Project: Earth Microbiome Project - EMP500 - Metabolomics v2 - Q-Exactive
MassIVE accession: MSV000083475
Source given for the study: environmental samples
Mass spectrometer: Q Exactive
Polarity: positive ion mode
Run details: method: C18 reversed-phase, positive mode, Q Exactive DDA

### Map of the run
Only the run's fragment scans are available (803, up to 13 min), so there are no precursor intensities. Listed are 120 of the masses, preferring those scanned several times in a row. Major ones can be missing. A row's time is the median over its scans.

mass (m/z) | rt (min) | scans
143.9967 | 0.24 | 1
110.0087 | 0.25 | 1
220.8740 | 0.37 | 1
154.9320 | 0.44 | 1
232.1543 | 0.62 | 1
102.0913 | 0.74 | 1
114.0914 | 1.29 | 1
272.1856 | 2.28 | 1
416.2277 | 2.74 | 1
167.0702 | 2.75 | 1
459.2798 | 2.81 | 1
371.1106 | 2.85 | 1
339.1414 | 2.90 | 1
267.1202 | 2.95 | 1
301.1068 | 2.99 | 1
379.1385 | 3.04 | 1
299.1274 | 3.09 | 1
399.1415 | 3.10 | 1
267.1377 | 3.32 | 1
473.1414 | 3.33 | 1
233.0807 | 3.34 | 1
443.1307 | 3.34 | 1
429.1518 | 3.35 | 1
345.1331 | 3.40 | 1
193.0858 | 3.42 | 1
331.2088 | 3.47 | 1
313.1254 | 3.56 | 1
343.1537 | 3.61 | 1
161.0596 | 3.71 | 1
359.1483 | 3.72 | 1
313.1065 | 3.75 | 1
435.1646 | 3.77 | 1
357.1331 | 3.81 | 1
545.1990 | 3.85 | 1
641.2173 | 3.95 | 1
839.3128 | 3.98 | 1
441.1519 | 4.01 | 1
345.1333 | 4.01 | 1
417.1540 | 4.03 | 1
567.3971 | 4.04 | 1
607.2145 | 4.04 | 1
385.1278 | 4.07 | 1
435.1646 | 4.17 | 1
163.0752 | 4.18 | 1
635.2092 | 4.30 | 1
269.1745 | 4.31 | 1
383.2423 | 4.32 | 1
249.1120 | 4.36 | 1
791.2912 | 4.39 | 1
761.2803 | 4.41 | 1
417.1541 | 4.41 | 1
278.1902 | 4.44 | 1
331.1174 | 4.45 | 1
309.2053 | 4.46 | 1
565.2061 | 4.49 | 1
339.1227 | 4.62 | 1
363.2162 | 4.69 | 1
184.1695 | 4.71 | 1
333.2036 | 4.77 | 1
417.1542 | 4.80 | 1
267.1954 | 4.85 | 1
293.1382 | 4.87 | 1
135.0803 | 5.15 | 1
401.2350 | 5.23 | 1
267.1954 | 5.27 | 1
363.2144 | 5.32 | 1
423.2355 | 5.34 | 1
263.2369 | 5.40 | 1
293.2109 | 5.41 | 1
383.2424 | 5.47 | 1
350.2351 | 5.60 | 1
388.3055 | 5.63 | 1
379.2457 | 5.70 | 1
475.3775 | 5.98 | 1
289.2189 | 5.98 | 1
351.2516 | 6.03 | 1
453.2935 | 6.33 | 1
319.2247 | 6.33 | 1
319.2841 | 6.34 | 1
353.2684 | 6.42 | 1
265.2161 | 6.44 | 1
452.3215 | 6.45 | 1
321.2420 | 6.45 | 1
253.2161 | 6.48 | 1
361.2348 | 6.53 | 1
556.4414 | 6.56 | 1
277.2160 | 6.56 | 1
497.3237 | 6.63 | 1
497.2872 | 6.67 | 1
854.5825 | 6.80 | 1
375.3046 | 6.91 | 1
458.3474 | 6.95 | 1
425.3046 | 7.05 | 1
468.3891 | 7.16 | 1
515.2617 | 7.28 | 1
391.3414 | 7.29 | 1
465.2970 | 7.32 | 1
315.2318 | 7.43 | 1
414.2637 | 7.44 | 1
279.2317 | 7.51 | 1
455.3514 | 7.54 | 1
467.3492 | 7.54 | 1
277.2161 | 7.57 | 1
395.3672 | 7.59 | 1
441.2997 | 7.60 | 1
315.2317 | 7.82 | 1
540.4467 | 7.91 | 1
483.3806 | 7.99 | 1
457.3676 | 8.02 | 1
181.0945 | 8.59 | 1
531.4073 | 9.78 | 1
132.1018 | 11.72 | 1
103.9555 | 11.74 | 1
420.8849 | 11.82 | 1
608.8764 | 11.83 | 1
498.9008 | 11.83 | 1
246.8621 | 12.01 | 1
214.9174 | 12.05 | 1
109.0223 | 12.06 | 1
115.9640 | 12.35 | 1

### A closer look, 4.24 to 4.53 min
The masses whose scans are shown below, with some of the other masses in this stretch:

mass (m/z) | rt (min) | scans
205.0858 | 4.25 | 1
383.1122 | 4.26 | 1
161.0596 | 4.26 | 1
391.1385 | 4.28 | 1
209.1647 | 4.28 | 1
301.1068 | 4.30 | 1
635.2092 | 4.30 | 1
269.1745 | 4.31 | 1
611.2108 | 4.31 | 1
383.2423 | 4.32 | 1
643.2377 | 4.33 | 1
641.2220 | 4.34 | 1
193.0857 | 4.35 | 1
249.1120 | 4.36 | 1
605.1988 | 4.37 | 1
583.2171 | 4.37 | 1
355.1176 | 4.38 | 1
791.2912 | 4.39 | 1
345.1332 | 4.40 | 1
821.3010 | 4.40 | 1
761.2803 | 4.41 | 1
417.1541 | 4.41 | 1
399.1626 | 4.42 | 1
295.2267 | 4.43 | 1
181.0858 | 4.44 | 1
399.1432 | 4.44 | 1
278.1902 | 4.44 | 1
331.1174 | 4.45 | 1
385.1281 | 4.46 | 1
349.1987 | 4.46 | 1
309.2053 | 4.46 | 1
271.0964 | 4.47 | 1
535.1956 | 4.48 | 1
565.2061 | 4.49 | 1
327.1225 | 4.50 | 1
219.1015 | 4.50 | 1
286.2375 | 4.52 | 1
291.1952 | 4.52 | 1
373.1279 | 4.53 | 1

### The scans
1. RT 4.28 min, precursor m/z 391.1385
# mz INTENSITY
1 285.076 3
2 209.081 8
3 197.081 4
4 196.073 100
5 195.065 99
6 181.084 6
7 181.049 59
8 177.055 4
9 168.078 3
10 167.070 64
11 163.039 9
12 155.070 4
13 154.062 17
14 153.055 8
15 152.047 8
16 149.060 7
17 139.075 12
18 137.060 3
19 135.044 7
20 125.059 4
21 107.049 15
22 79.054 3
Ion formula C20H23O8+; adduct and structure open. Likely class: Organooxygen compounds.
Peak assignments:
209.081 = C11H13O4+
197.081 = C10H13O4+
196.073 = C10H12O4+•
195.065 = C10H11O4+
181.049 = C9H9O4+
177.055 = C10H9O3+
167.070 = C9H11O3+
163.039 = C9H7O3+
155.070 = C8H11O3+
154.062 = C8H10O3+•
153.055 = C8H9O3+
149.060 = C9H9O2+
139.075 = C8H11O2+
135.044 = C8H7O2+
125.059 = C7H9O2+
107.049 = C7H7O+

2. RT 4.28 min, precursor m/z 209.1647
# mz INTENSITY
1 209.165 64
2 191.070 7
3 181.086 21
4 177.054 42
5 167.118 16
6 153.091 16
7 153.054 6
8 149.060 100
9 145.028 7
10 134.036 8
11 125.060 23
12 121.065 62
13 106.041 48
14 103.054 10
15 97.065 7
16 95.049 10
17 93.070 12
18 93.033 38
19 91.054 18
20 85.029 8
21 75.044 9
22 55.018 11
Tentative composition C12H21N2O+. This ion alone may not settle the call.
Peak assignments:
209.165 = precursor
167.118 = C9H15N2O+
121.065 = C8H9O+
106.041 = C7H6O+•
103.054 = C8H7+
97.065 = C6H9O+
95.049 = C6H7O+
93.070 = C7H9+
93.033 = C6H5O+
91.054 = C7H7+
55.018 = C3H3O+

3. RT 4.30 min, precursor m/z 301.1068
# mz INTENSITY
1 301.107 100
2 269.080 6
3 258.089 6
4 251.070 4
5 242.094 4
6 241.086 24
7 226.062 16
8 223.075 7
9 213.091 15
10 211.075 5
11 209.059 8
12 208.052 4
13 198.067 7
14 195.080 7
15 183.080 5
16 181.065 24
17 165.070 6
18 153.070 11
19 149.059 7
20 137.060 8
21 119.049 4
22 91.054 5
Tentatively COc1cc(C=Cc2cc(C=O)c(O)c(OC)c2)ccc1O or a related isomer (C17H16O5, [M+H]+). Likely class: Stilbenes.
Structure candidates for C17H16O5 [M+H]+, most likely first:
COc1cc(C=Cc2cc(C=O)c(O)c(OC)c2)ccc1O (0.36)
2,3-bis(4-hydroxy-3-methoxyphenyl)prop-2-enal, COc1cc(C=C(C=O)c2ccc(O)c(OC)c2)ccc1O (0.11)
COc1cc(C=Cc2cc(C=O)cc(OC)c2O)ccc1O (in silico) (0.05)
COc1cc(C=Cc2ccc(O)c(OC)c2C=O)ccc1O (0.03)
something else (0.45)
Peak assignments:
301.107 = precursor
269.080 = C16H13O4+
258.089 = C15H14O4+•
251.070 = C16H11O3+
242.094 = C15H14O3+•
241.086 = C15H13O3+
226.062 = C14H10O3+•
223.075 = C15H11O2+
213.091 = C14H13O2+
211.075 = C14H11O2+
209.059 = C14H9O2+
208.052 = C14H8O2+•
198.067 = C13H10O2+•
195.080 = C14H11O+
183.080 = C13H11O+
181.065 = C13H9O+
165.070 = C13H9+
153.070 = C12H9+
149.059 = C9H9O2+
137.060 = C8H9O2+
119.049 = C8H7O+
91.054 = C7H7+

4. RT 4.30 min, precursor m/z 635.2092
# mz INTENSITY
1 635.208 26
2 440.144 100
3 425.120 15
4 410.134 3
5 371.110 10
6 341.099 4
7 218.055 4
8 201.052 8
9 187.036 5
Ion C32H36NaO12+, likely [M+Na]+ of C32H36O12; structure open. Likely class: Furanoid lignans.
Structure candidates for C32H36O12 [M+Na]+, most likely first:
COc1cc(C(=O)C(CO)Oc2c(OC)cc(C3OCC4C(c5cc(OC)c(O)c(OC)c5)OCC34)cc2OC)ccc1O (in silico) (0.16)
something else (0.84)
Peak assignments:
635.208 = precursor
440.144 = C22H25NaO8+•
425.120 = C21H22NaO8+
371.110 = C18H20NaO7+
201.052 = C10H10NaO3+
187.036 = C9H8NaO3+

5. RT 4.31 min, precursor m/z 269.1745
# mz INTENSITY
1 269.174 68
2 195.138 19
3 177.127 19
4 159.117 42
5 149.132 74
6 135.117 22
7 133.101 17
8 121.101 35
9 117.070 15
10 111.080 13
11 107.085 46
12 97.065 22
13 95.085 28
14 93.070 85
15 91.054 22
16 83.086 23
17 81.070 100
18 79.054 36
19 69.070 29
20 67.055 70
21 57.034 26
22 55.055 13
Ion formula C15H25O4+; adduct and structure open.
Peak assignments:
269.174 = precursor
195.138 = C12H19O2+
177.127 = C12H17O+
159.117 = C12H15+
149.132 = C11H17+
135.117 = C10H15+
133.101 = C10H13+
121.101 = C9H13+
117.070 = C9H9+
111.080 = C7H11O+
107.085 = C8H11+
97.065 = C6H9O+
95.085 = C7H11+
93.070 = C7H9+
91.054 = C7H7+
83.086 = C6H11+
81.070 = C6H9+
79.054 = C6H7+
69.070 = C5H9+
67.055 = C5H7+
57.034 = C3H5O+
55.055 = C4H7+

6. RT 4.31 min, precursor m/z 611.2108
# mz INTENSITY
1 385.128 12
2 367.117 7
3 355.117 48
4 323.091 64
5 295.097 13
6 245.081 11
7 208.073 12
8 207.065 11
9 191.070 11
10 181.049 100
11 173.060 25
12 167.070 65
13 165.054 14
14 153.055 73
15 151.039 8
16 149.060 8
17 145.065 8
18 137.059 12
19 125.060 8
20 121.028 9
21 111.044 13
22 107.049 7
Ion C32H35O12+, likely [M+H]+ of C32H34O12; structure open.
Structure candidates for C32H34O12 [M+H]+, most likely first:
COc1cc(C(=O)C(CO)Oc2c(OC)cc(C3Oc4c(OC)cc(C=CC=O)cc4C3CO)cc2OC)cc(OC)c1O (in silico) (0.12)
something else (0.88)
Peak assignments:
385.128 = C21H21O7+
367.117 = C21H19O6+
355.117 = C20H19O6+
323.091 = C19H15O5+
295.097 = C18H15O4+
245.081 = C14H13O4+
208.073 = C11H12O4+•
207.065 = C11H11O4+
191.070 = C11H11O3+
181.049 = C9H9O4+
173.060 = C11H9O2+
167.070 = C9H11O3+
165.054 = C9H9O3+
153.055 = C8H9O3+
151.039 = C8H7O3+
149.060 = C9H9O2+
145.065 = C10H9O+
137.059 = C8H9O2+
125.060 = C7H9O2+
121.028 = C7H5O2+
111.044 = C6H7O2+
107.049 = C7H7O+

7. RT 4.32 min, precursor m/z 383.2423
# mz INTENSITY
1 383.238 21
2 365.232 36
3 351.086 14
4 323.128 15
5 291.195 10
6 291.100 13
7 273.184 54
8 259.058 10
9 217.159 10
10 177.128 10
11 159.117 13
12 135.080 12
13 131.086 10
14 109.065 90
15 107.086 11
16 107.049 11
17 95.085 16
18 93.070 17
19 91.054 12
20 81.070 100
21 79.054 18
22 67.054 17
Ion formula C21H35O6+; adduct and structure open.
Peak assignments:
383.238 = precursor
365.232 = C21H33O5+
291.195 = C18H27O3+
273.184 = C18H25O2+
217.159 = C15H21O+
177.128 = C12H17O+
159.117 = C12H15+
135.080 = C9H11O+
131.086 = C10H11+
109.065 = C7H9O+
107.086 = C8H11+
107.049 = C7H7O+
95.085 = C7H11+
93.070 = C7H9+
91.054 = C7H7+
81.070 = C6H9+
79.054 = C6H7+
67.054 = C5H7+

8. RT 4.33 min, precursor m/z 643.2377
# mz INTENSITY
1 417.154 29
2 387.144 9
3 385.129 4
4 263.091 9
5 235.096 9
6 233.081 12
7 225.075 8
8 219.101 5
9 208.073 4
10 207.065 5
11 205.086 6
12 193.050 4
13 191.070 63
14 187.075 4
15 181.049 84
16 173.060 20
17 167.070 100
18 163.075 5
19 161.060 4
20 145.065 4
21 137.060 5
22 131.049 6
Ion C33H39O13+, likely [M+H]+ of C33H38O13; structure open. Likely class: Furanoid lignans.
Peak assignments:
417.154 = C22H25O8+
387.144 = C21H23O7+
263.091 = C14H15O5+
235.096 = C13H15O4+
233.081 = C13H13O4+
225.075 = C11H13O5+
219.101 = C13H15O3+
207.065 = C11H11O4+
205.086 = C12H13O3+
191.070 = C11H11O3+
187.075 = C12H11O2+
181.049 = C9H9O4+
173.060 = C11H9O2+
167.070 = C9H11O3+
163.075 = C10H11O2+
161.060 = C10H9O2+
145.065 = C10H9O+
137.060 = C8H9O2+
131.049 = C9H7O+

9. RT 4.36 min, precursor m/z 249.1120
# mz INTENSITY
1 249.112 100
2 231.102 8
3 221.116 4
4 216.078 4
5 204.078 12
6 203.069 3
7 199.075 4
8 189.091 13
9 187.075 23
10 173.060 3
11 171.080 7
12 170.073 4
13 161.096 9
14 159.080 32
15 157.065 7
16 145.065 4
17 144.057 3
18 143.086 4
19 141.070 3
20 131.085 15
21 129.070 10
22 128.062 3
Ion formula C14H17O4+; adduct and structure open.
Peak assignments:
249.112 = precursor
231.102 = C14H15O3+
221.116 = C13H17O3+
216.078 = C13H12O3+•
204.078 = C12H12O3+•
203.069 = C12H11O3+
199.075 = C13H11O2+
189.091 = C12H13O2+
187.075 = C12H11O2+
173.060 = C11H9O2+
171.080 = C12H11O+
170.073 = C12H10O+•
161.096 = C11H13O+
159.080 = C11H11O+
157.065 = C11H9O+
145.065 = C10H9O+
144.057 = C10H8O+•
143.086 = C11H11+
141.070 = C11H9+
131.085 = C10H11+
129.070 = C10H9+
128.062 = C10H8+•

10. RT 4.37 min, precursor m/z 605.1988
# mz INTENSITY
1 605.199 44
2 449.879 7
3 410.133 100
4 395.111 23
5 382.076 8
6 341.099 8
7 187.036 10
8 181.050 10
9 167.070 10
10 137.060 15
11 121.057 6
Ion C31H34NaO11+, likely [M+Na]+ of C31H34O11; structure open.
Peak assignments:
605.199 = precursor
410.133 = C21H23NaO7+•
395.111 = C20H20NaO7+
341.099 = C17H18NaO6+
187.036 = C9H8NaO3+
181.050 = C9H9O4+
167.070 = C9H11O3+
137.060 = C8H9O2+

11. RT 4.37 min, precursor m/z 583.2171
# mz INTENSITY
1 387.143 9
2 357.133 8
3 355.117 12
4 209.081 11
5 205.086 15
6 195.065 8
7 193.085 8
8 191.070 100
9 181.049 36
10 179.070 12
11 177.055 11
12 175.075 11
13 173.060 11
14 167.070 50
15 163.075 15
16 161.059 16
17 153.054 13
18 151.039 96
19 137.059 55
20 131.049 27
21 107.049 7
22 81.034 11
Elutes with scan 10, and the two masses fit one molecule, C31H34O11, as [M+Na]+ there and [M+H]+ here. That would make the ion C31H35O11+.
Peak assignments:
387.143 = C21H23O7+
357.133 = C20H21O6+
355.117 = C20H19O6+
209.081 = C11H13O4+
205.086 = C12H13O3+
195.065 = C10H11O4+
193.085 = C11H13O3+
191.070 = C11H11O3+
181.049 = C9H9O4+
179.070 = C10H11O3+
177.055 = C10H9O3+
175.075 = C11H11O2+
173.060 = C11H9O2+
167.070 = C9H11O3+
163.075 = C10H11O2+
161.059 = C10H9O2+
153.054 = C8H9O3+
151.039 = C8H7O3+
137.059 = C8H9O2+
131.049 = C9H7O+
107.049 = C7H7O+
81.034 = C5H5O+

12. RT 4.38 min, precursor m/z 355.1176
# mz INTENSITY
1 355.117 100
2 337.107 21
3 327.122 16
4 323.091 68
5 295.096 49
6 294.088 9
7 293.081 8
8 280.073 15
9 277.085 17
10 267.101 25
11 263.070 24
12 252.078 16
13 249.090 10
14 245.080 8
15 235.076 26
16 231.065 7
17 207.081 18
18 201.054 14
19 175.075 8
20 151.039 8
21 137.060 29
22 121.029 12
Ion formula C20H19O6+; adduct and structure open.
Peak assignments:
355.117 = precursor
337.107 = C20H17O5+
327.122 = C19H19O5+
323.091 = C19H15O5+
295.096 = C18H15O4+
294.088 = C18H14O4+•
293.081 = C18H13O4+
280.073 = C17H12O4+•
267.101 = C17H15O3+
263.070 = C17H11O3+
252.078 = C16H12O3+•
249.090 = C17H13O2+
245.080 = C14H13O4+
235.076 = C16H11O2+
231.065 = C13H11O4+
207.081 = C15H11O+
201.054 = C12H9O3+
175.075 = C11H11O2+
151.039 = C8H7O3+
137.060 = C8H9O2+
121.029 = C7H5O2+

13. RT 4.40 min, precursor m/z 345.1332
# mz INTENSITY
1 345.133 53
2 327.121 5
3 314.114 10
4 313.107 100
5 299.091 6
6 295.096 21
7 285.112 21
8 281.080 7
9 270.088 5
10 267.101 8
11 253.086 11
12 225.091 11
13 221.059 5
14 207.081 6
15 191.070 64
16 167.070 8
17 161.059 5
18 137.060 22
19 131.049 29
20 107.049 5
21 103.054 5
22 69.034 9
Ion formula C19H21O6+; adduct and structure open.
Peak assignments:
345.133 = precursor
313.107 = C18H17O5+
299.091 = C17H15O5+
295.096 = C18H15O4+
285.112 = C17H17O4+
281.080 = C17H13O4+
267.101 = C17H15O3+
253.086 = C16H13O3+
225.091 = C15H13O2+
207.081 = C15H11O+
191.070 = C11H11O3+
167.070 = C9H11O3+
161.059 = C10H9O2+
137.060 = C8H9O2+
131.049 = C9H7O+
107.049 = C7H7O+
103.054 = C8H7+
69.034 = C4H5O+

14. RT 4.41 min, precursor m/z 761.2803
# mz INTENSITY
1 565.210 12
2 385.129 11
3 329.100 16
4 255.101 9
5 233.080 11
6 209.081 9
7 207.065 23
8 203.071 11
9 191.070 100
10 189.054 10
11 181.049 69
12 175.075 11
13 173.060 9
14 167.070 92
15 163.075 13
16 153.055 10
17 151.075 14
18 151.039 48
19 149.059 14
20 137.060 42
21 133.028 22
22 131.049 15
Tentative composition C41H45O14+.
Peak assignments:
255.101 = C16H15O3+
233.080 = C13H13O4+
209.081 = C11H13O4+
207.065 = C11H11O4+
203.071 = C12H11O3+
191.070 = C11H11O3+
189.054 = C11H9O3+
181.049 = C9H9O4+
175.075 = C11H11O2+
173.060 = C11H9O2+
167.070 = C9H11O3+
163.075 = C10H11O2+
153.055 = C8H9O3+
151.075 = C9H11O2+
151.039 = C8H7O3+
149.059 = C9H9O2+
137.060 = C8H9O2+
133.028 = C8H5O2+
131.049 = C9H7O+

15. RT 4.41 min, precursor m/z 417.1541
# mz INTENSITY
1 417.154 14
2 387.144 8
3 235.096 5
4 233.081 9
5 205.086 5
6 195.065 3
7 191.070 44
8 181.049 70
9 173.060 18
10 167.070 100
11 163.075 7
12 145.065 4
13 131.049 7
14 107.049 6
Ion formula C22H25O8+; adduct and structure open. Likely class: Furanoid lignans.
Peak assignments:
417.154 = precursor
387.144 = C21H23O7+
235.096 = C13H15O4+
233.081 = C13H13O4+
205.086 = C12H13O3+
191.070 = C11H11O3+
181.049 = C9H9O4+
173.060 = C11H9O2+
167.070 = C9H11O3+
163.075 = C10H11O2+
145.065 = C10H9O+
131.049 = C9H7O+
107.049 = C7H7O+

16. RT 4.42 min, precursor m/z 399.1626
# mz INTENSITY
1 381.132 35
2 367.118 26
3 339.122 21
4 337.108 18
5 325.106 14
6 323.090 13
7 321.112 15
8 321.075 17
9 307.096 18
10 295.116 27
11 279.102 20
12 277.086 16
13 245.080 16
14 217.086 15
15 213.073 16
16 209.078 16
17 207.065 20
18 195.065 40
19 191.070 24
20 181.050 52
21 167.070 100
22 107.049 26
Tentative composition C17H28NaO9+. This scan alone may not settle the call.
Peak assignments:
295.116 = C13H20NaO6+
245.080 = C14H13O4+
217.086 = C13H13O3+
213.073 = C8H14NaO5+
209.078 = C9H14NaO4+
207.065 = C11H11O4+
195.065 = C10H11O4+
191.070 = C11H11O3+
181.050 = C9H9O4+
167.070 = C9H11O3+
107.049 = C7H7O+

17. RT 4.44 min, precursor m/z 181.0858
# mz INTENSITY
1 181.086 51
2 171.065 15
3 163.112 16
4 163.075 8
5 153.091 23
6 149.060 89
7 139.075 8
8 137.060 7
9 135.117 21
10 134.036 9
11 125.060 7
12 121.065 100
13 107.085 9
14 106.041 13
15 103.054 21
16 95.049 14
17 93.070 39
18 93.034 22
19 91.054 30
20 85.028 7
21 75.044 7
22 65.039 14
Ion formula C10H13O3+; adduct and structure open.
Peak assignments:
181.086 = precursor
163.075 = C10H11O2+
153.091 = C9H13O2+
149.060 = C9H9O2+
139.075 = C8H11O2+
137.060 = C8H9O2+
125.060 = C7H9O2+
121.065 = C8H9O+
107.085 = C8H11+
106.041 = C7H6O+•
103.054 = C8H7+
95.049 = C6H7O+
93.070 = C7H9+
93.034 = C6H5O+
91.054 = C7H7+
85.028 = C4H5O2+
75.044 = C3H7O2+
65.039 = C5H5+

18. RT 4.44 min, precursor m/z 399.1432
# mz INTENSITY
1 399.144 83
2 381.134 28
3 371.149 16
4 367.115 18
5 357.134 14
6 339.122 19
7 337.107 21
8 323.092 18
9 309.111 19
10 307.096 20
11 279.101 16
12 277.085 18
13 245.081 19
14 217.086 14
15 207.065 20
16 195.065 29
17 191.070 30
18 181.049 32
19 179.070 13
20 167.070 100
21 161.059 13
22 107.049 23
Tentative composition C22H23O7+.
Peak assignments:
399.144 = precursor
381.134 = C22H21O6+
371.149 = C21H23O6+
357.134 = C20H21O6+
339.122 = C20H19O5+
337.107 = C20H17O5+
323.092 = C19H15O5+
309.111 = C19H17O4+
307.096 = C19H15O4+
279.101 = C18H15O3+
277.085 = C18H13O3+
245.081 = C14H13O4+
217.086 = C13H13O3+
207.065 = C11H11O4+
195.065 = C10H11O4+
191.070 = C11H11O3+
181.049 = C9H9O4+
179.070 = C10H11O3+
167.070 = C9H11O3+
161.059 = C10H9O2+
107.049 = C7H7O+

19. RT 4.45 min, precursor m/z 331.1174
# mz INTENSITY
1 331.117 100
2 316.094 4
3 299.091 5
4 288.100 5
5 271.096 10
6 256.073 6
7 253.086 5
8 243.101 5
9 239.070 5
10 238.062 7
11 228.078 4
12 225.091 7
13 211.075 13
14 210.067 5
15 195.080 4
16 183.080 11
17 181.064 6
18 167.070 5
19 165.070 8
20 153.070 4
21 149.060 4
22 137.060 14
Ion C18H19O6+, likely [M+H]+ of C18H18O6; structure open.
Peak assignments:
331.117 = precursor
316.094 = C17H16O6+•
299.091 = C17H15O5+
288.100 = C16H16O5+•
271.096 = C16H15O4+
256.073 = C15H12O4+•
253.086 = C16H13O3+
243.101 = C15H15O3+
239.070 = C15H11O3+
238.062 = C15H10O3+•
228.078 = C14H12O3+•
225.091 = C15H13O2+
211.075 = C14H11O2+
210.067 = C14H10O2+•
195.080 = C14H11O+
183.080 = C13H11O+
181.064 = C13H9O+
167.070 = C9H11O3+
165.070 = C13H9+
153.070 = C12H9+
149.060 = C9H9O2+
137.060 = C8H9O2+

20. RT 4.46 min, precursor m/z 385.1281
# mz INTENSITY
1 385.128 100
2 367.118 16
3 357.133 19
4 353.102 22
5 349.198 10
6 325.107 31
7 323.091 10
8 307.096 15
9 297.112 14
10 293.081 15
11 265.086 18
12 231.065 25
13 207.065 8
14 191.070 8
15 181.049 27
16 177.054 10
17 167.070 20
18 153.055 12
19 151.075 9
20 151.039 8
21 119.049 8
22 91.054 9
Ion formula C21H21O7+; adduct and structure open.
Peak assignments:
385.128 = precursor
367.118 = C21H19O6+
357.133 = C20H21O6+
353.102 = C20H17O6+
325.107 = C19H17O5+
323.091 = C19H15O5+
307.096 = C19H15O4+
297.112 = C18H17O4+
293.081 = C18H13O4+
265.086 = C17H13O3+
231.065 = C13H11O4+
207.065 = C11H11O4+
191.070 = C11H11O3+
181.049 = C9H9O4+
177.054 = C10H9O3+
167.070 = C9H11O3+
153.055 = C8H9O3+
151.075 = C9H11O2+
151.039 = C8H7O3+
119.049 = C8H7O+
91.054 = C7H7+

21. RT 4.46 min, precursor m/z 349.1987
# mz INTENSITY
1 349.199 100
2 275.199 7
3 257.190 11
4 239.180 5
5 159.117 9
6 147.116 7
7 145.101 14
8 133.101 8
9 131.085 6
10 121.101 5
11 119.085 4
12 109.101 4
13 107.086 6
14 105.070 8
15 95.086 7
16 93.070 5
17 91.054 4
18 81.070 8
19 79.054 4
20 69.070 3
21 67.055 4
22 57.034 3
Tentative composition C18H30NaO5+. This ion alone may not settle the call.
Peak assignments:
349.199 = precursor
275.199 = C16H28NaO2+
257.190 = C18H25O+
159.117 = C12H15+
147.116 = C11H15+
145.101 = C11H13+
133.101 = C10H13+
131.085 = C10H11+
121.101 = C9H13+
119.085 = C9H11+
109.101 = C8H13+
107.086 = C8H11+
105.070 = C8H9+
95.086 = C7H11+
93.070 = C7H9+
91.054 = C7H7+
81.070 = C6H9+
79.054 = C6H7+
69.070 = C5H9+
67.055 = C5H7+
57.034 = C3H5O+

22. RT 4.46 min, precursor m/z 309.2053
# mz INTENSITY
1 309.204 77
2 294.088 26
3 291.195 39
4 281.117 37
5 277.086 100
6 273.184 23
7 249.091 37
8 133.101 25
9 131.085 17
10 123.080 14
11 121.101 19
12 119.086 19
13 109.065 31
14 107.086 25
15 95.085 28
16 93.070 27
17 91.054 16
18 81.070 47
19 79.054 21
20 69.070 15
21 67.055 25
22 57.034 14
Ion formula C18H29O4+; adduct and structure open.
Peak assignments:
309.204 = precursor
291.195 = C18H27O3+
273.184 = C18H25O2+
133.101 = C10H13+
131.085 = C10H11+
123.080 = C8H11O+
121.101 = C9H13+
119.086 = C9H11+
109.065 = C7H9O+
107.086 = C8H11+
95.085 = C7H11+
93.070 = C7H9+
91.054 = C7H7+
81.070 = C6H9+
79.054 = C6H7+
69.070 = C5H9+
67.055 = C5H7+
57.034 = C3H5O+

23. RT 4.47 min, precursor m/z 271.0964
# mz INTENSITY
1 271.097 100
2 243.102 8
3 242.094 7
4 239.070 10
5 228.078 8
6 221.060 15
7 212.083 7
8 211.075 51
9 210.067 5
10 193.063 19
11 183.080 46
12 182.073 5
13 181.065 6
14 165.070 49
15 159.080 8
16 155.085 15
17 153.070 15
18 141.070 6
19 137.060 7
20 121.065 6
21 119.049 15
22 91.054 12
Ion formula C16H15O4+; adduct and structure open. Likely class: Stilbenes.
Peak assignments:
271.097 = precursor
243.102 = C15H15O3+
242.094 = C15H14O3+•
239.070 = C15H11O3+
228.078 = C14H12O3+•
221.060 = C15H9O2+
212.083 = C14H12O2+•
211.075 = C14H11O2+
183.080 = C13H11O+
181.065 = C13H9O+
165.070 = C13H9+
159.080 = C11H11O+
155.085 = C12H11+
153.070 = C12H9+
141.070 = C11H9+
137.060 = C8H9O2+
121.065 = C8H9O+
119.049 = C8H7O+
91.054 = C7H7+

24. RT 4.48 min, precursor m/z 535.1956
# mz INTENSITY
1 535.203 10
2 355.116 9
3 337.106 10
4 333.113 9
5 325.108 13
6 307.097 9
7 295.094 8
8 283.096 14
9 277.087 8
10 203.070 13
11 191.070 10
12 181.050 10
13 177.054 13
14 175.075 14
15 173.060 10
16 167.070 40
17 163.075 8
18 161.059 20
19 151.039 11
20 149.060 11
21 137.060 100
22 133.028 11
Low-mass fragments fit 137.060 C8H9O2+. Formula: undetermined. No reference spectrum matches.

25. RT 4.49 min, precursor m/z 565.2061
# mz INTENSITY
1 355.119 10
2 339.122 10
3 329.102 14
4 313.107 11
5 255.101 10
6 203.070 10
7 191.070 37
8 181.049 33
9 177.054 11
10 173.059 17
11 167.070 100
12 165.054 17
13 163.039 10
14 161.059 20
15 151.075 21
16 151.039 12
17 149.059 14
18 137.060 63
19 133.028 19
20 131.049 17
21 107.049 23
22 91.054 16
Ion formula C31H33O10+; adduct and structure open.
Peak assignments:
339.122 = C20H19O5+
329.102 = C18H17O6+
313.107 = C18H17O5+
255.101 = C16H15O3+
203.070 = C12H11O3+
191.070 = C11H11O3+
181.049 = C9H9O4+
177.054 = C10H9O3+
173.059 = C11H9O2+
167.070 = C9H11O3+
165.054 = C9H9O3+
163.039 = C9H7O3+
161.059 = C10H9O2+
151.075 = C9H11O2+
151.039 = C8H7O3+
149.059 = C9H9O2+
137.060 = C8H9O2+
133.028 = C8H5O2+
131.049 = C9H7O+
107.049 = C7H7O+
91.054 = C7H7+

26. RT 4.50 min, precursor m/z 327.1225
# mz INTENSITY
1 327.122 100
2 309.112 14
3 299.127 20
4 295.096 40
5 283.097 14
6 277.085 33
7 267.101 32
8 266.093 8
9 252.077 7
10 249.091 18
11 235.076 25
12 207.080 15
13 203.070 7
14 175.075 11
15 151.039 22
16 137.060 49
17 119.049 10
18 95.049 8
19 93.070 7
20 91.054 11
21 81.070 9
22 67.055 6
Ion formula C19H19O5+; adduct and structure open.
Peak assignments:
327.122 = precursor
309.112 = C19H17O4+
299.127 = C18H19O4+
295.096 = C18H15O4+
283.097 = C17H15O4+
277.085 = C18H13O3+
267.101 = C17H15O3+
266.093 = C17H14O3+•
252.077 = C16H12O3+•
249.091 = C17H13O2+
235.076 = C16H11O2+
207.080 = C15H11O+
203.070 = C12H11O3+
175.075 = C11H11O2+
151.039 = C8H7O3+
137.060 = C8H9O2+
119.049 = C8H7O+
95.049 = C6H7O+
93.070 = C7H9+
91.054 = C7H7+
81.070 = C6H9+
67.055 = C5H7+

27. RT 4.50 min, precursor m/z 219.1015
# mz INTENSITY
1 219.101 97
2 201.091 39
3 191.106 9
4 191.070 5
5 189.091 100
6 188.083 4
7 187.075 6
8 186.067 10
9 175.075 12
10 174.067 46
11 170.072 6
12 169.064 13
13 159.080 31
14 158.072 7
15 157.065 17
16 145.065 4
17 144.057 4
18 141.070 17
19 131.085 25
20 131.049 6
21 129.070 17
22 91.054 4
Ion formula C13H15O3+; adduct and structure open.
Peak assignments:
219.101 = precursor
201.091 = C13H13O2+
191.106 = C12H15O2+
191.070 = C11H11O3+
189.091 = C12H13O2+
187.075 = C12H11O2+
175.075 = C11H11O2+
174.067 = C11H10O2+•
169.064 = C12H9O+
159.080 = C11H11O+
157.065 = C11H9O+
141.070 = C11H9+
131.085 = C10H11+
131.049 = C9H7O+
129.070 = C10H9+

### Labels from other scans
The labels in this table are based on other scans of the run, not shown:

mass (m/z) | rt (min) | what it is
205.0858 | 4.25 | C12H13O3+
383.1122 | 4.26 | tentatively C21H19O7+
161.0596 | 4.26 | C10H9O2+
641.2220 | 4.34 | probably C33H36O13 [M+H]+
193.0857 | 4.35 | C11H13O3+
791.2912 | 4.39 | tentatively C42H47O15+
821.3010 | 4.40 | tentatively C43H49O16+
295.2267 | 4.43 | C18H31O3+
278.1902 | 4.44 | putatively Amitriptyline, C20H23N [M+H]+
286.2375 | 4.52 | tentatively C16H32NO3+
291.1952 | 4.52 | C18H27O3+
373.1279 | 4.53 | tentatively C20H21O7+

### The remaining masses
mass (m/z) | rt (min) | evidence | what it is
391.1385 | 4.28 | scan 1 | C20H23O8+
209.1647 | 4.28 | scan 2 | tentatively C12H21N2O+
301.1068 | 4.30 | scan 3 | tentatively COc1cc(C=Cc2cc(C=O)c(O)c(OC)c2)ccc1O or an isomer, C17H16O5 [M+H]+
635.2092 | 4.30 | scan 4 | probably C32H36O12 [M+Na]+
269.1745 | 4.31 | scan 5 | C15H25O4+
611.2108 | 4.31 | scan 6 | probably C32H34O12 [M+H]+
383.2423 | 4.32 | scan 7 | C21H35O6+
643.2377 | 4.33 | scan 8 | probably C33H38O13 [M+H]+
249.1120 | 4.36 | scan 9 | C14H17O4+
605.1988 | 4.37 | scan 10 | probably C31H34O11 [M+Na]+
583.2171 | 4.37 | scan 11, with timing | probably [M+H]+ of the molecule that gives 605.1988 (C31H34O11)
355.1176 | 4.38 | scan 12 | C20H19O6+
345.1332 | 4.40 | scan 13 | C19H21O6+
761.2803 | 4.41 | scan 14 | tentatively C41H45O14+
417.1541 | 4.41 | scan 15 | C22H25O8+
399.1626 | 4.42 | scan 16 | tentatively C17H28NaO9+
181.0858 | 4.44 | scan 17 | C10H13O3+
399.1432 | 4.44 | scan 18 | tentatively C22H23O7+
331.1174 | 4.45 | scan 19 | probably C18H18O6 [M+H]+
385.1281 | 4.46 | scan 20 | C21H21O7+
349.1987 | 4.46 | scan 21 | tentatively C18H30NaO5+
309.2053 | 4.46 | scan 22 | C18H29O4+
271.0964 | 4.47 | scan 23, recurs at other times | C16H15O4+ (perhaps background, or a peak's tail)
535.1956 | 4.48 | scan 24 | no label
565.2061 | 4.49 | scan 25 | C31H33O10+
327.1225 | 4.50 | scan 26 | C19H19O5+
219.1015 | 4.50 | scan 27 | C13H15O3+

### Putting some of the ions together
- At 4.37 min, 2 masses probably come from one molecule, C31H34O11: 605.1988 [M+Na]+ and 583.2171 [M+H]+.